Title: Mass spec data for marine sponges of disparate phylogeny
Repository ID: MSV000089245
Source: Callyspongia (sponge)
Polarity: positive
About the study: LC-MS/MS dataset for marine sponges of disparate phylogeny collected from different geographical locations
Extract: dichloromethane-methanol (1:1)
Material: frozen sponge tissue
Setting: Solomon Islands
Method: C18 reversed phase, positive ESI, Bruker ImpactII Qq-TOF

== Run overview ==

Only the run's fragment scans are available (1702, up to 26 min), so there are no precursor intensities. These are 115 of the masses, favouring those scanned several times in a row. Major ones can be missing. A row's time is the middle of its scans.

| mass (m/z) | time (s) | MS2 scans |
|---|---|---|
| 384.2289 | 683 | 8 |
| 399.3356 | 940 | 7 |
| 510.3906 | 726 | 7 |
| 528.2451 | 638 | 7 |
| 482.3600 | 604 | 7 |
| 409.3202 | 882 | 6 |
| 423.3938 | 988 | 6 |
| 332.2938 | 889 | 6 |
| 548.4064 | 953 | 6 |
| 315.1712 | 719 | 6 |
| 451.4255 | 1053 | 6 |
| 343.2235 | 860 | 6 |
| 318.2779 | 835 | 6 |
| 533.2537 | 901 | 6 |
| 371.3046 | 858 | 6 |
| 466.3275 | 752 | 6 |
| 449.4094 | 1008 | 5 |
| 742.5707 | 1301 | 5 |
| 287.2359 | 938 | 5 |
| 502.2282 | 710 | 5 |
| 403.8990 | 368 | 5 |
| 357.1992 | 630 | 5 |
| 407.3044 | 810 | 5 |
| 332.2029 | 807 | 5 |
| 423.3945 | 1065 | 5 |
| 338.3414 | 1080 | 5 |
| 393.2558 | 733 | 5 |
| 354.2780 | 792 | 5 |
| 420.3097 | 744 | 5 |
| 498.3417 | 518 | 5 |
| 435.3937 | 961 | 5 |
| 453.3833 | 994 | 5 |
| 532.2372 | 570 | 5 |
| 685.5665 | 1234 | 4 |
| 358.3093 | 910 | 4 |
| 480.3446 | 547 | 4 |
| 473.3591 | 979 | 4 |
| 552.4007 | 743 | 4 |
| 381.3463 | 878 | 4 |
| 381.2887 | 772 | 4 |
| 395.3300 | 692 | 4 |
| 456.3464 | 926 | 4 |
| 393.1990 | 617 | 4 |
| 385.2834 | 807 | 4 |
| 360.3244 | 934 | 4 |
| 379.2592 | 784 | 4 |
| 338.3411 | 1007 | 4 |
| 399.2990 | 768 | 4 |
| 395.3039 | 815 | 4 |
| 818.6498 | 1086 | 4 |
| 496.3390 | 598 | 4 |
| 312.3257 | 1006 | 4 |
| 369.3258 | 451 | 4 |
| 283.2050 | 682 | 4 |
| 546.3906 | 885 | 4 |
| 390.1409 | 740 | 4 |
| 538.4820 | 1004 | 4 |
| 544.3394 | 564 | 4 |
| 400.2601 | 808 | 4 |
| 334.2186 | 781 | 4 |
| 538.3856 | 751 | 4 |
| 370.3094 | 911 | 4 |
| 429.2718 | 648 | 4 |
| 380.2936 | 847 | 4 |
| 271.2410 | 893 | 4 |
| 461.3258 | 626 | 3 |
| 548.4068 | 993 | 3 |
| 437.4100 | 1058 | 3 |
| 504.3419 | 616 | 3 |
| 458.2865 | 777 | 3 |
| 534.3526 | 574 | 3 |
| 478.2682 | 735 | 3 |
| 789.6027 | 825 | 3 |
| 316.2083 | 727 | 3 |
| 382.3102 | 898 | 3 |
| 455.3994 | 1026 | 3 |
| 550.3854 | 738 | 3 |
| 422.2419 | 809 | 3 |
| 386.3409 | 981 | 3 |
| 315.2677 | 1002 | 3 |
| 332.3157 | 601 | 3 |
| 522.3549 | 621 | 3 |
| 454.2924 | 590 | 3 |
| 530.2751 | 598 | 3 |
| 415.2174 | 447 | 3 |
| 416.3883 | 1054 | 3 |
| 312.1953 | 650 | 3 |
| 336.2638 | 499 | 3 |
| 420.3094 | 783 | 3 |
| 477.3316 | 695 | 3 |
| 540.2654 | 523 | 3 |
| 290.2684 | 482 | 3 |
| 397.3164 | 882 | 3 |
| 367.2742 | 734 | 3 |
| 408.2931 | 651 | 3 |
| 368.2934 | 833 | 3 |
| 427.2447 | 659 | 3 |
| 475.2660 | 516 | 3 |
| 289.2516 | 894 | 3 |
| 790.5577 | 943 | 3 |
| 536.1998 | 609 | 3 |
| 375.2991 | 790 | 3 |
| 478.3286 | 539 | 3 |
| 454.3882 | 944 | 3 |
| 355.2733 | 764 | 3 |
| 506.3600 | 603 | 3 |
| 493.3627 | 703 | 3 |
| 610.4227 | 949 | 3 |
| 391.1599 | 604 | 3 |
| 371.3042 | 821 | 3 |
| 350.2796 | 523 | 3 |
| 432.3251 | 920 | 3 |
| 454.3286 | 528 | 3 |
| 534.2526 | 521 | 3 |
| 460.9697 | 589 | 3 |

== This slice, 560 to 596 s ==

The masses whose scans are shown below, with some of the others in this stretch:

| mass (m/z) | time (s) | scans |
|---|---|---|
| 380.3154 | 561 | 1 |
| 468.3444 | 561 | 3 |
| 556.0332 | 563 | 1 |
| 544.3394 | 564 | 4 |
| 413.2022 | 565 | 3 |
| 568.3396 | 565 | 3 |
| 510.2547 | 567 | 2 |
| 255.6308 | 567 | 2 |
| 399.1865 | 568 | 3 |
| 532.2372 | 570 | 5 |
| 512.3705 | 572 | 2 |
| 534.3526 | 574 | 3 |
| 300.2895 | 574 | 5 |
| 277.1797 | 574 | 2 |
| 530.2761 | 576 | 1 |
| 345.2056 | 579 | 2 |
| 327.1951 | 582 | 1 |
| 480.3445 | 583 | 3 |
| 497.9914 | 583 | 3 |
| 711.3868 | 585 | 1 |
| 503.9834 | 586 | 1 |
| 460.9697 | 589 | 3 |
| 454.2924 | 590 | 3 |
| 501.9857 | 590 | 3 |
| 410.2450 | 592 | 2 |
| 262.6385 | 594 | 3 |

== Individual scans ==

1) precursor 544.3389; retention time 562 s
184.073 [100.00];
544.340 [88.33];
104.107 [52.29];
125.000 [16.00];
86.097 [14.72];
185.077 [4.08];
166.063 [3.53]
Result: lysophosphatidylcholine; LPC 20:4; C28H50NO7P; [M+H]+. Double-bond position and branching are not determined.
Peaks:
- 544.340 = C28H51NO7P+ (precursor)
- 184.073 = C5H15NO4P+
- 125.000 = C2H6O4P+
- 104.107 = C5H14NO+
- 86.097 = C5H12N+

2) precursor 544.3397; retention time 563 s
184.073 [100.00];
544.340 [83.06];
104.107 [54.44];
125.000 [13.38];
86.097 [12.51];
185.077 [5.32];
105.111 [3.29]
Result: Lipid: LPC 20:4 (C28H50NO7P, [M+H]+). Double-bond position and branching are not determined.
Peaks:
- 544.340 = C28H51NO7P+ (precursor)
- 184.073 = C5H15NO4P+
- 125.000 = C2H6O4P+
- 104.107 = C5H14NO+
- 86.097 = C5H12N+

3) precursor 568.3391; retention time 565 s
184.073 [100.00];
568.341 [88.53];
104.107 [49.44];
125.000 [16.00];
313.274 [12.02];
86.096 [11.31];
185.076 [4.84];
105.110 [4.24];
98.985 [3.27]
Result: Fragments are those of a lysophosphatidylcholine. Mass fits LPC 22:6, C30H50NO7P, as [M+H]+. Double-bond position and branching are not determined.
Peaks:
- 568.341 = C30H51NO7P+ (precursor)
- 313.274 = C19H37O3+
- 184.073 = C5H15NO4P+
- 125.000 = C2H6O4P+
- 104.107 = C5H14NO+
- 86.096 = C5H12N+

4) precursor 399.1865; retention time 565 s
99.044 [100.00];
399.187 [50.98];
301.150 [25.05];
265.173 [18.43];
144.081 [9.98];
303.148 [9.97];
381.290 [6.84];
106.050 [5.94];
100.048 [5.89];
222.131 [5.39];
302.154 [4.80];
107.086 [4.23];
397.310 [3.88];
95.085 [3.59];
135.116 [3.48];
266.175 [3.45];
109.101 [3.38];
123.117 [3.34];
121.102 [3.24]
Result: By mass alone: 144.081 C10H10N+, 106.050 C3H8NO3+, 99.044 C5H7O2+. Formula: undetermined. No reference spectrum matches.

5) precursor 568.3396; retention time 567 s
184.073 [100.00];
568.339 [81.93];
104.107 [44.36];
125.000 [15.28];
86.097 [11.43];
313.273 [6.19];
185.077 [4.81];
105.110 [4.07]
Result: Fragments are those of a lysophosphatidylcholine. Mass fits LPC 22:6, C30H50NO7P, as [M+H]+.
Peaks:
- 568.339 = C30H51NO7P+ (precursor)
- 313.273 = C19H37O3+
- 184.073 = C5H15NO4P+
- 125.000 = C2H6O4P+
- 104.107 = C5H14NO+
- 86.097 = C5H12N+

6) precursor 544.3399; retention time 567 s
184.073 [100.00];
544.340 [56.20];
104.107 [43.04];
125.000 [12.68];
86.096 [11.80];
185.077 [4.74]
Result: Lipid: LPC 20:4 (C28H50NO7P, [M+H]+).
Peaks:
- 544.340 = C28H51NO7P+ (precursor)
- 184.073 = C5H15NO4P+
- 125.000 = C2H6O4P+
- 104.107 = C5H14NO+
- 86.096 = C5H12N+

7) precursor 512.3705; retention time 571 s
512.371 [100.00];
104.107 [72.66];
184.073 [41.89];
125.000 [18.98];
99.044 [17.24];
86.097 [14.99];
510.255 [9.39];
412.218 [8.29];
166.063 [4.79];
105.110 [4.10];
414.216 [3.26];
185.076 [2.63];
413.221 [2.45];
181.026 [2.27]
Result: Likely formula C25H54NO7P ([M+H]+, ion C25H55NO7P+). Estimated probability 0.95.
Possible structures for C25H54NO7P [M+H]+ (probability):
- 0.47 1-O-(2-methoxyhexadecyl)-glycerol-3-phosphocholine, CCCCCCCCCCCCCCC(COCC(O)COP(=O)([O-])OCC[N+](C)(C)C)OC
- 0.53 none of these
Peaks:
- 512.371 = C25H55NO7P+ (precursor)
- 184.073 = C5H15NO4P+
- 166.063 = C5H13NO3P+
- 125.000 = C2H6O4P+
- 104.107 = C5H14NO+
- 99.044 = C5H7O2+
- 86.097 = C5H12N+

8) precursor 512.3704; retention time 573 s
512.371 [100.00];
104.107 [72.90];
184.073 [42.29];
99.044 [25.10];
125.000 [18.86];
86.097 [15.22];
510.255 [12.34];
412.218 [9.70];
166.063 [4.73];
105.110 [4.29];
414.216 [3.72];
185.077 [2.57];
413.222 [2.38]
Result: Likely formula C25H54NO7P ([M+H]+, ion C25H55NO7P+). Estimated probability 0.94.
Possible structures for C25H54NO7P [M+H]+ (probability):
- 0.47 1-O-(2-methoxyhexadecyl)-glycerol-3-phosphocholine, CCCCCCCCCCCCCCC(COCC(O)COP(=O)([O-])OCC[N+](C)(C)C)OC
- 0.53 none of these
Peaks:
- 512.371 = C25H55NO7P+ (precursor)
- 184.073 = C5H15NO4P+
- 166.063 = C5H13NO3P+
- 125.000 = C2H6O4P+
- 104.107 = C5H14NO+
- 99.044 = C5H7O2+
- 86.097 = C5H12N+

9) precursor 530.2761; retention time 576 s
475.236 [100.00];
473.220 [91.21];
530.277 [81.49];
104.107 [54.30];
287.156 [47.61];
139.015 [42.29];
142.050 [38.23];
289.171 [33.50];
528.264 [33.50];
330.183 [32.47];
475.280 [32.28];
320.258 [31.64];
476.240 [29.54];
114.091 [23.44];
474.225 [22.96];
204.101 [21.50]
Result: By mass alone: 142.050 C6H8NO3+, 104.107 C5H14NO+. Often a marker: 104.107 (choline); isomers are possible. Formula: undetermined. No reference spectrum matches.

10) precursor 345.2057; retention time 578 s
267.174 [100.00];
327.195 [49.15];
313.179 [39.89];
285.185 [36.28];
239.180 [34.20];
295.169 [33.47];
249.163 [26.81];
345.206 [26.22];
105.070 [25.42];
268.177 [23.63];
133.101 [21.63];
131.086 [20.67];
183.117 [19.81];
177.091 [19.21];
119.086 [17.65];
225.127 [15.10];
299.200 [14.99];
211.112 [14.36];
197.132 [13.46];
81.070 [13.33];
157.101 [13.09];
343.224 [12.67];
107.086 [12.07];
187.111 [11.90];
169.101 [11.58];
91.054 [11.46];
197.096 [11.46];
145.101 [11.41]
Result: Composition C21H29O4+; not identified further. Estimated probability 1.00.
Peaks:
- 345.206 = C21H29O4+ (precursor)
- 327.195 = C21H27O3+ (H2O lost)
- 313.179 = C20H25O3+ (CH4O lost)
- 299.200 = C20H27O2+ (CH2O2 lost)
- 295.169 = C20H23O2+
- 285.185 = C19H25O2+ (C2H4O2 lost)
- 267.174 = C19H23O+ (C2H6O3 lost)
- 249.163 = C19H21+
- 239.180 = C18H23+ (C3H6O4 lost)
- 225.127 = C16H17O+ (C5H12O3 lost)
- 211.112 = C15H15O+ (C6H14O3 lost)
- 197.132 = C15H17+ (C6H12O4 lost)
- 197.096 = C14H13O+ (C7H16O3 lost)
- 187.111 = C13H15O+ (C8H14O3 lost)
- 183.117 = C14H15+ (C7H14O4 lost)
- 177.091 = C11H13O2+ (C10H16O2 lost)
- 169.101 = C13H13+ (C8H16O4 lost)
- 157.101 = C12H13+ (C9H16O4 lost)
- 145.101 = C11H13+
- 133.101 = C10H13+
- 131.086 = C10H11+
- 119.086 = C9H11+
- 107.086 = C8H11+
- 105.070 = C8H9+
- 91.054 = C7H7+
- 81.070 = C6H9+

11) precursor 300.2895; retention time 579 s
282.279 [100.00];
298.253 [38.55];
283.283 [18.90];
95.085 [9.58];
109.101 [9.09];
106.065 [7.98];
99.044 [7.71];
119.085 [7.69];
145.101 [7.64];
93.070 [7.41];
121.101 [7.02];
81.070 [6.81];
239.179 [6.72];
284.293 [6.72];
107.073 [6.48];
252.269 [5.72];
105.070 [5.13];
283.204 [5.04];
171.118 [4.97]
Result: Likely formula C18H37NO2 ([M+H]+, ion C18H38NO2+). Estimated probability 0.88.
Peaks:
- 282.279 = C18H36NO+ (H2O lost)
- 252.269 = C17H34N+ (CH4O2 lost)
- 121.101 = C9H13+
- 119.085 = C9H11+
- 109.101 = C8H13+
- 105.070 = C8H9+
- 99.044 = C5H7O2+
- 95.085 = C7H11+
- 93.070 = C7H9+
- 81.070 = C6H9+

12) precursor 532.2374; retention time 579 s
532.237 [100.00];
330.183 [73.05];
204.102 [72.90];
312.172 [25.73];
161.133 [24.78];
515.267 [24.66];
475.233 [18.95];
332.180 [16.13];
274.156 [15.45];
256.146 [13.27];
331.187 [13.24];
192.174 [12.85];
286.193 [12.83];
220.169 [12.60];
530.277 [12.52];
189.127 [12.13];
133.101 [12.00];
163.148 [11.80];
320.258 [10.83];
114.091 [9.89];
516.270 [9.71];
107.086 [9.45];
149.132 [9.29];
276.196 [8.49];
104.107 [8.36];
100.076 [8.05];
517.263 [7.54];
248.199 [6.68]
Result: By mass alone: 163.148 C12H19+, 161.133 C12H17+, 149.132 C11H17+, 133.101 C10H13+, 107.086 C8H11+, 104.107 C5H14NO+. Formula: undetermined. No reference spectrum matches.

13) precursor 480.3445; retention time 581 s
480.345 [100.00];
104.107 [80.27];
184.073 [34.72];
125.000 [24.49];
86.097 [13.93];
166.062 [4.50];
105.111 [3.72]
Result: Composition C24H51NO6P+; not identified further. Estimated probability 1.00.
Peaks:
- 480.345 = C24H51NO6P+ (precursor)
- 184.073 = C5H15NO4P+
- 166.062 = C5H13NO3P+
- 125.000 = C2H6O4P+
- 104.107 = C5H14NO+
- 86.097 = C5H12N+

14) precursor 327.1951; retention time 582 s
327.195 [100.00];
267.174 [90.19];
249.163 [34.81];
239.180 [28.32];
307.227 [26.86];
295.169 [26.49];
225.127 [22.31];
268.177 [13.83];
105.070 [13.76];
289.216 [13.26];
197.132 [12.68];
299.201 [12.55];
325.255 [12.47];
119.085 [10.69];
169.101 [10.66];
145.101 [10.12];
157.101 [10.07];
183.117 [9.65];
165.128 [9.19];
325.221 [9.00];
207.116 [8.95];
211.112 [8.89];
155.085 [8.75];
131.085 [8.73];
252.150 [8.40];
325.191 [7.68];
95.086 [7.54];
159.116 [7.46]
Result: Best ion formula, uncertain: C21H27O3+. Estimated probability 0.86.
Peaks:
- 299.201 = C20H27O2+ (CO lost)
- 295.169 = C20H23O2+ (CH4O lost)
- 267.174 = C19H23O+ (C2H4O2 lost)
- 249.163 = C19H21+ (C2H6O3 lost)
- 239.180 = C18H23+ (C3H4O3 lost)
- 225.127 = C16H17O+ (C5H10O2 lost)
- 211.112 = C15H15O+ (C6H12O2 lost)
- 207.116 = C16H15+ (C5H12O3 lost)
- 197.132 = C15H17+ (C6H10O3 lost)
- 183.117 = C14H15+ (C7H12O3 lost)
- 169.101 = C13H13+ (C8H14O3 lost)
- 165.128 = C11H17O+ (C10H10O2 lost)
- 159.116 = C12H15+ (C9H12O3 lost)
- 157.101 = C12H13+ (C9H14O3 lost)
- 155.085 = C12H11+ (C9H16O3 lost)
- 145.101 = C11H13+ (C10H14O3 lost)
- 131.085 = C10H11+ (C11H16O3 lost)
- 119.085 = C9H11+
- 105.070 = C8H9+
- 95.086 = C7H11+

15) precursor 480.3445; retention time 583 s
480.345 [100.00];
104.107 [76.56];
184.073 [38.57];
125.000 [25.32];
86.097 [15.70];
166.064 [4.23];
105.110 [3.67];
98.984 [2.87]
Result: Composition C24H51NO6P+; not identified further. Estimated probability 1.00.
Peaks:
- 480.345 = C24H51NO6P+ (precursor)
- 184.073 = C5H15NO4P+
- 125.000 = C2H6O4P+
- 104.107 = C5H14NO+
- 86.097 = C5H12N+

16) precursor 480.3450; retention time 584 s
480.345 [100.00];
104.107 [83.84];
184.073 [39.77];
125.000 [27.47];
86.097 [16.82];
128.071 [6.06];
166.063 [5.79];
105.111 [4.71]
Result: Composition C24H51NO6P+; not identified further. Estimated probability 1.00.
Peaks:
- 480.345 = C24H51NO6P+ (precursor)
- 184.073 = C5H15NO4P+
- 166.063 = C5H13NO3P+
- 128.071 = C6H10NO2+
- 125.000 = C2H6O4P+
- 104.107 = C5H14NO+
- 86.097 = C5H12N+

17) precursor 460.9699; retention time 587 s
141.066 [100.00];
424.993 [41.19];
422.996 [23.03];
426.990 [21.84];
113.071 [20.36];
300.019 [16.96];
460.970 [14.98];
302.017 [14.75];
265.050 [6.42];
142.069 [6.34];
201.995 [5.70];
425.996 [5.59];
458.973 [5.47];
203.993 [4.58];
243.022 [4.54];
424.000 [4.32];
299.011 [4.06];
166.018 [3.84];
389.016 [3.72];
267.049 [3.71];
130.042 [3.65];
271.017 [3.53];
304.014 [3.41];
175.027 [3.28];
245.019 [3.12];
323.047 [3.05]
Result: Mass differences fit HCl to 424.993. By mass alone: 141.066 C6H9N2O2+, 113.071 C5H9N2O+. Formula: undetermined. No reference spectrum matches.

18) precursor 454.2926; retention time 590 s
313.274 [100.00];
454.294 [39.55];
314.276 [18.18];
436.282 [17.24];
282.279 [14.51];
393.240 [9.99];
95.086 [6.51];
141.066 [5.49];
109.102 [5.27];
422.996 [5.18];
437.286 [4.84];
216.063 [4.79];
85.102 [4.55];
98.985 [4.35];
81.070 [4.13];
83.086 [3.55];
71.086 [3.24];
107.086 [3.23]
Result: LPE 16:0, C21H44NO7P, [M+H]+; lysophosphatidylethanolamine by its class-specific fragments. The spectrum gives chain length, not branching or attachment site.
Peaks:
- 454.294 = C21H45NO7P+ (precursor)
- 436.282 = C21H43NO6P+ (H2O lost)
- 393.240 = C19H38O6P+ (C2H7NO lost)
- 313.274 = C19H37O3+ (C2H8NO4P lost)
- 282.279 = C18H36NO+ (C3H9O6P lost)
- 216.063 = C5H15NO6P+
- 141.066 = C4H14O3P+
- 109.102 = C8H13+
- 98.985 = H4O4P+
- 95.086 = C7H11+
- 85.102 = C6H13+
- 81.070 = C6H9+

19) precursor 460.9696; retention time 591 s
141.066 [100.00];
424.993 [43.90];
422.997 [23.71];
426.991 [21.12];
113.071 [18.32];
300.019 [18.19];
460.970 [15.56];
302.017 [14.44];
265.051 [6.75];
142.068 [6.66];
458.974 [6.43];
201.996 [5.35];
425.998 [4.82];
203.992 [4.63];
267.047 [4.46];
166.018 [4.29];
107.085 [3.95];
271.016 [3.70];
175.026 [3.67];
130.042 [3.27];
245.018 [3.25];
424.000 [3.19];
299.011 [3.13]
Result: Mass differences fit HCl to 424.993. By mass alone: 141.066 C6H9N2O2+, 113.071 C5H9N2O+. Formula: undetermined. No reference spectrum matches.

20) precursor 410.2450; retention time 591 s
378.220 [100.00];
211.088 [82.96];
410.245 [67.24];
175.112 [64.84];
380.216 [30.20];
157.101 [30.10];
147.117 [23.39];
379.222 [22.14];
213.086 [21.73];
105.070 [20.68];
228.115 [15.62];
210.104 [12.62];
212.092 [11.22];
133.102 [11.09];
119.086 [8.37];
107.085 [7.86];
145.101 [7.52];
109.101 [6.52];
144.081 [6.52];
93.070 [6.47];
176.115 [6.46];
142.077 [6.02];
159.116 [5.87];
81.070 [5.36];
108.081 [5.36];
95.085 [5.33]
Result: Mass differences fit CH4O to 378.220. By mass alone: 159.116 C12H15+, 157.101 C12H13+, 147.117 C11H15+, 145.101 C11H13+, 144.081 C10H10N+, 119.086 C9H11+, 109.101 C8H13+, 108.081 C7H10N+, 107.085 C8H11+, 105.070 C8H9+, 95.085 C7H11+, 93.070 C7H9+, 81.070 C6H9+. Formula: undetermined. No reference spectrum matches.

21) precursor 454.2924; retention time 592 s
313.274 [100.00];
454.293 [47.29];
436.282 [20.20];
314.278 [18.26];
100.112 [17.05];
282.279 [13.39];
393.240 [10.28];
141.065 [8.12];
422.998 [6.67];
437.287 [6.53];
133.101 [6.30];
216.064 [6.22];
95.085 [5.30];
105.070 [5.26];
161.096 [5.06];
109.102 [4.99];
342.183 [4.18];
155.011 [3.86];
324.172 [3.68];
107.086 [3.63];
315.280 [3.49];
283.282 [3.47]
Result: lysophosphatidylethanolamine; LPE 16:0; C21H44NO7P; [M+H]+.
Peaks:
- 454.293 = C21H45NO7P+ (precursor)
- 436.282 = C21H43NO6P+ (H2O lost)
- 393.240 = C19H38O6P+ (C2H7NO lost)
- 313.274 = C19H37O3+ (C2H8NO4P lost)
- 282.279 = C18H36NO+ (C3H9O6P lost)
- 216.064 = C5H15NO6P+
- 161.096 = C11H13O+
- 133.101 = C10H13+
- 109.102 = C8H13+
- 105.070 = C8H9+
- 100.112 = C6H14N+
- 95.085 = C7H11+

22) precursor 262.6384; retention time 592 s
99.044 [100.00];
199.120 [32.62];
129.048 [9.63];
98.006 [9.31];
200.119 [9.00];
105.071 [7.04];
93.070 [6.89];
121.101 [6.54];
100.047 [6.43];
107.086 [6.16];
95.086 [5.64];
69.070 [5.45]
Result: Formula: undetermined. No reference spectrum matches.

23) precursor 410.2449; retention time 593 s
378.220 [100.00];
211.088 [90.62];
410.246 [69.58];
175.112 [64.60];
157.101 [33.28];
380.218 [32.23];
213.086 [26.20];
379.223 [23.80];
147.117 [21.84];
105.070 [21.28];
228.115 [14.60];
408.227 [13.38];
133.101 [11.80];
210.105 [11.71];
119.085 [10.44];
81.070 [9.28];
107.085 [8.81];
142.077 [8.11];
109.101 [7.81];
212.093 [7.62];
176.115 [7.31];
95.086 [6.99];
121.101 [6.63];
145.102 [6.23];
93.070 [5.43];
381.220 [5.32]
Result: Mass differences fit CH4O to 378.220. By mass alone: 157.101 C12H13+, 147.117 C11H15+, 145.102 C11H13+, 133.101 C10H13+, 121.101 C9H13+, 119.085 C9H11+, 109.101 C8H13+, 107.085 C8H11+, 105.070 C8H9+, 95.086 C7H11+, 93.070 C7H9+, 81.070 C6H9+. Formula: undetermined. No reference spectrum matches.

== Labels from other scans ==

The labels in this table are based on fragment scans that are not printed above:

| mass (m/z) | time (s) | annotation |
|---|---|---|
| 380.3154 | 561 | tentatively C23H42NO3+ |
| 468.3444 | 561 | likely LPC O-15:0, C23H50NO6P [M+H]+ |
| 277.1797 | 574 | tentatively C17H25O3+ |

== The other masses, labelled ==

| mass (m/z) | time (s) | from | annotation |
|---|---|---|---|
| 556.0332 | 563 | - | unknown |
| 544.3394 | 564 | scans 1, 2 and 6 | LPC 20:4, C28H50NO7P [M+H]+ |
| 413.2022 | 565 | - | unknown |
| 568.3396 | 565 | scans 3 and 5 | LPC 22:6, C30H50NO7P [M+H]+ |
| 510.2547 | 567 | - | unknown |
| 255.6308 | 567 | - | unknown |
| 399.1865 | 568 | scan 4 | unknown |
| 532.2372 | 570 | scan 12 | unknown |
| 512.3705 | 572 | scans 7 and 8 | probably C25H54NO7P [M+H]+ |
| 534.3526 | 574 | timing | probably [M+Na]+ of the molecule that gives 512.3705 (C25H54NO7P) |
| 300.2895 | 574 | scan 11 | probably C18H37NO2 [M+H]+ |
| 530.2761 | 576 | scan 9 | unknown |
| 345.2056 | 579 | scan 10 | C21H29O4+ |
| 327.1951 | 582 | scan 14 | tentatively C21H27O3+ |
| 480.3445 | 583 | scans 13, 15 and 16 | C24H51NO6P+ |
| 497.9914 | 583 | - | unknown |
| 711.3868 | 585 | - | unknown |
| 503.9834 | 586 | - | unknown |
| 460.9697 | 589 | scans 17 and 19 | unknown |
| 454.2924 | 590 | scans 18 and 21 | LPE 16:0, C21H44NO7P [M+H]+ |
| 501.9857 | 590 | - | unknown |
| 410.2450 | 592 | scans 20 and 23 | unknown |
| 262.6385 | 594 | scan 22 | unknown |

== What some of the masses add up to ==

- At 572 s, 2 masses probably come from one molecule, C25H54NO7P: 512.3705 [M+H]+ and 534.3526 [M+Na]+.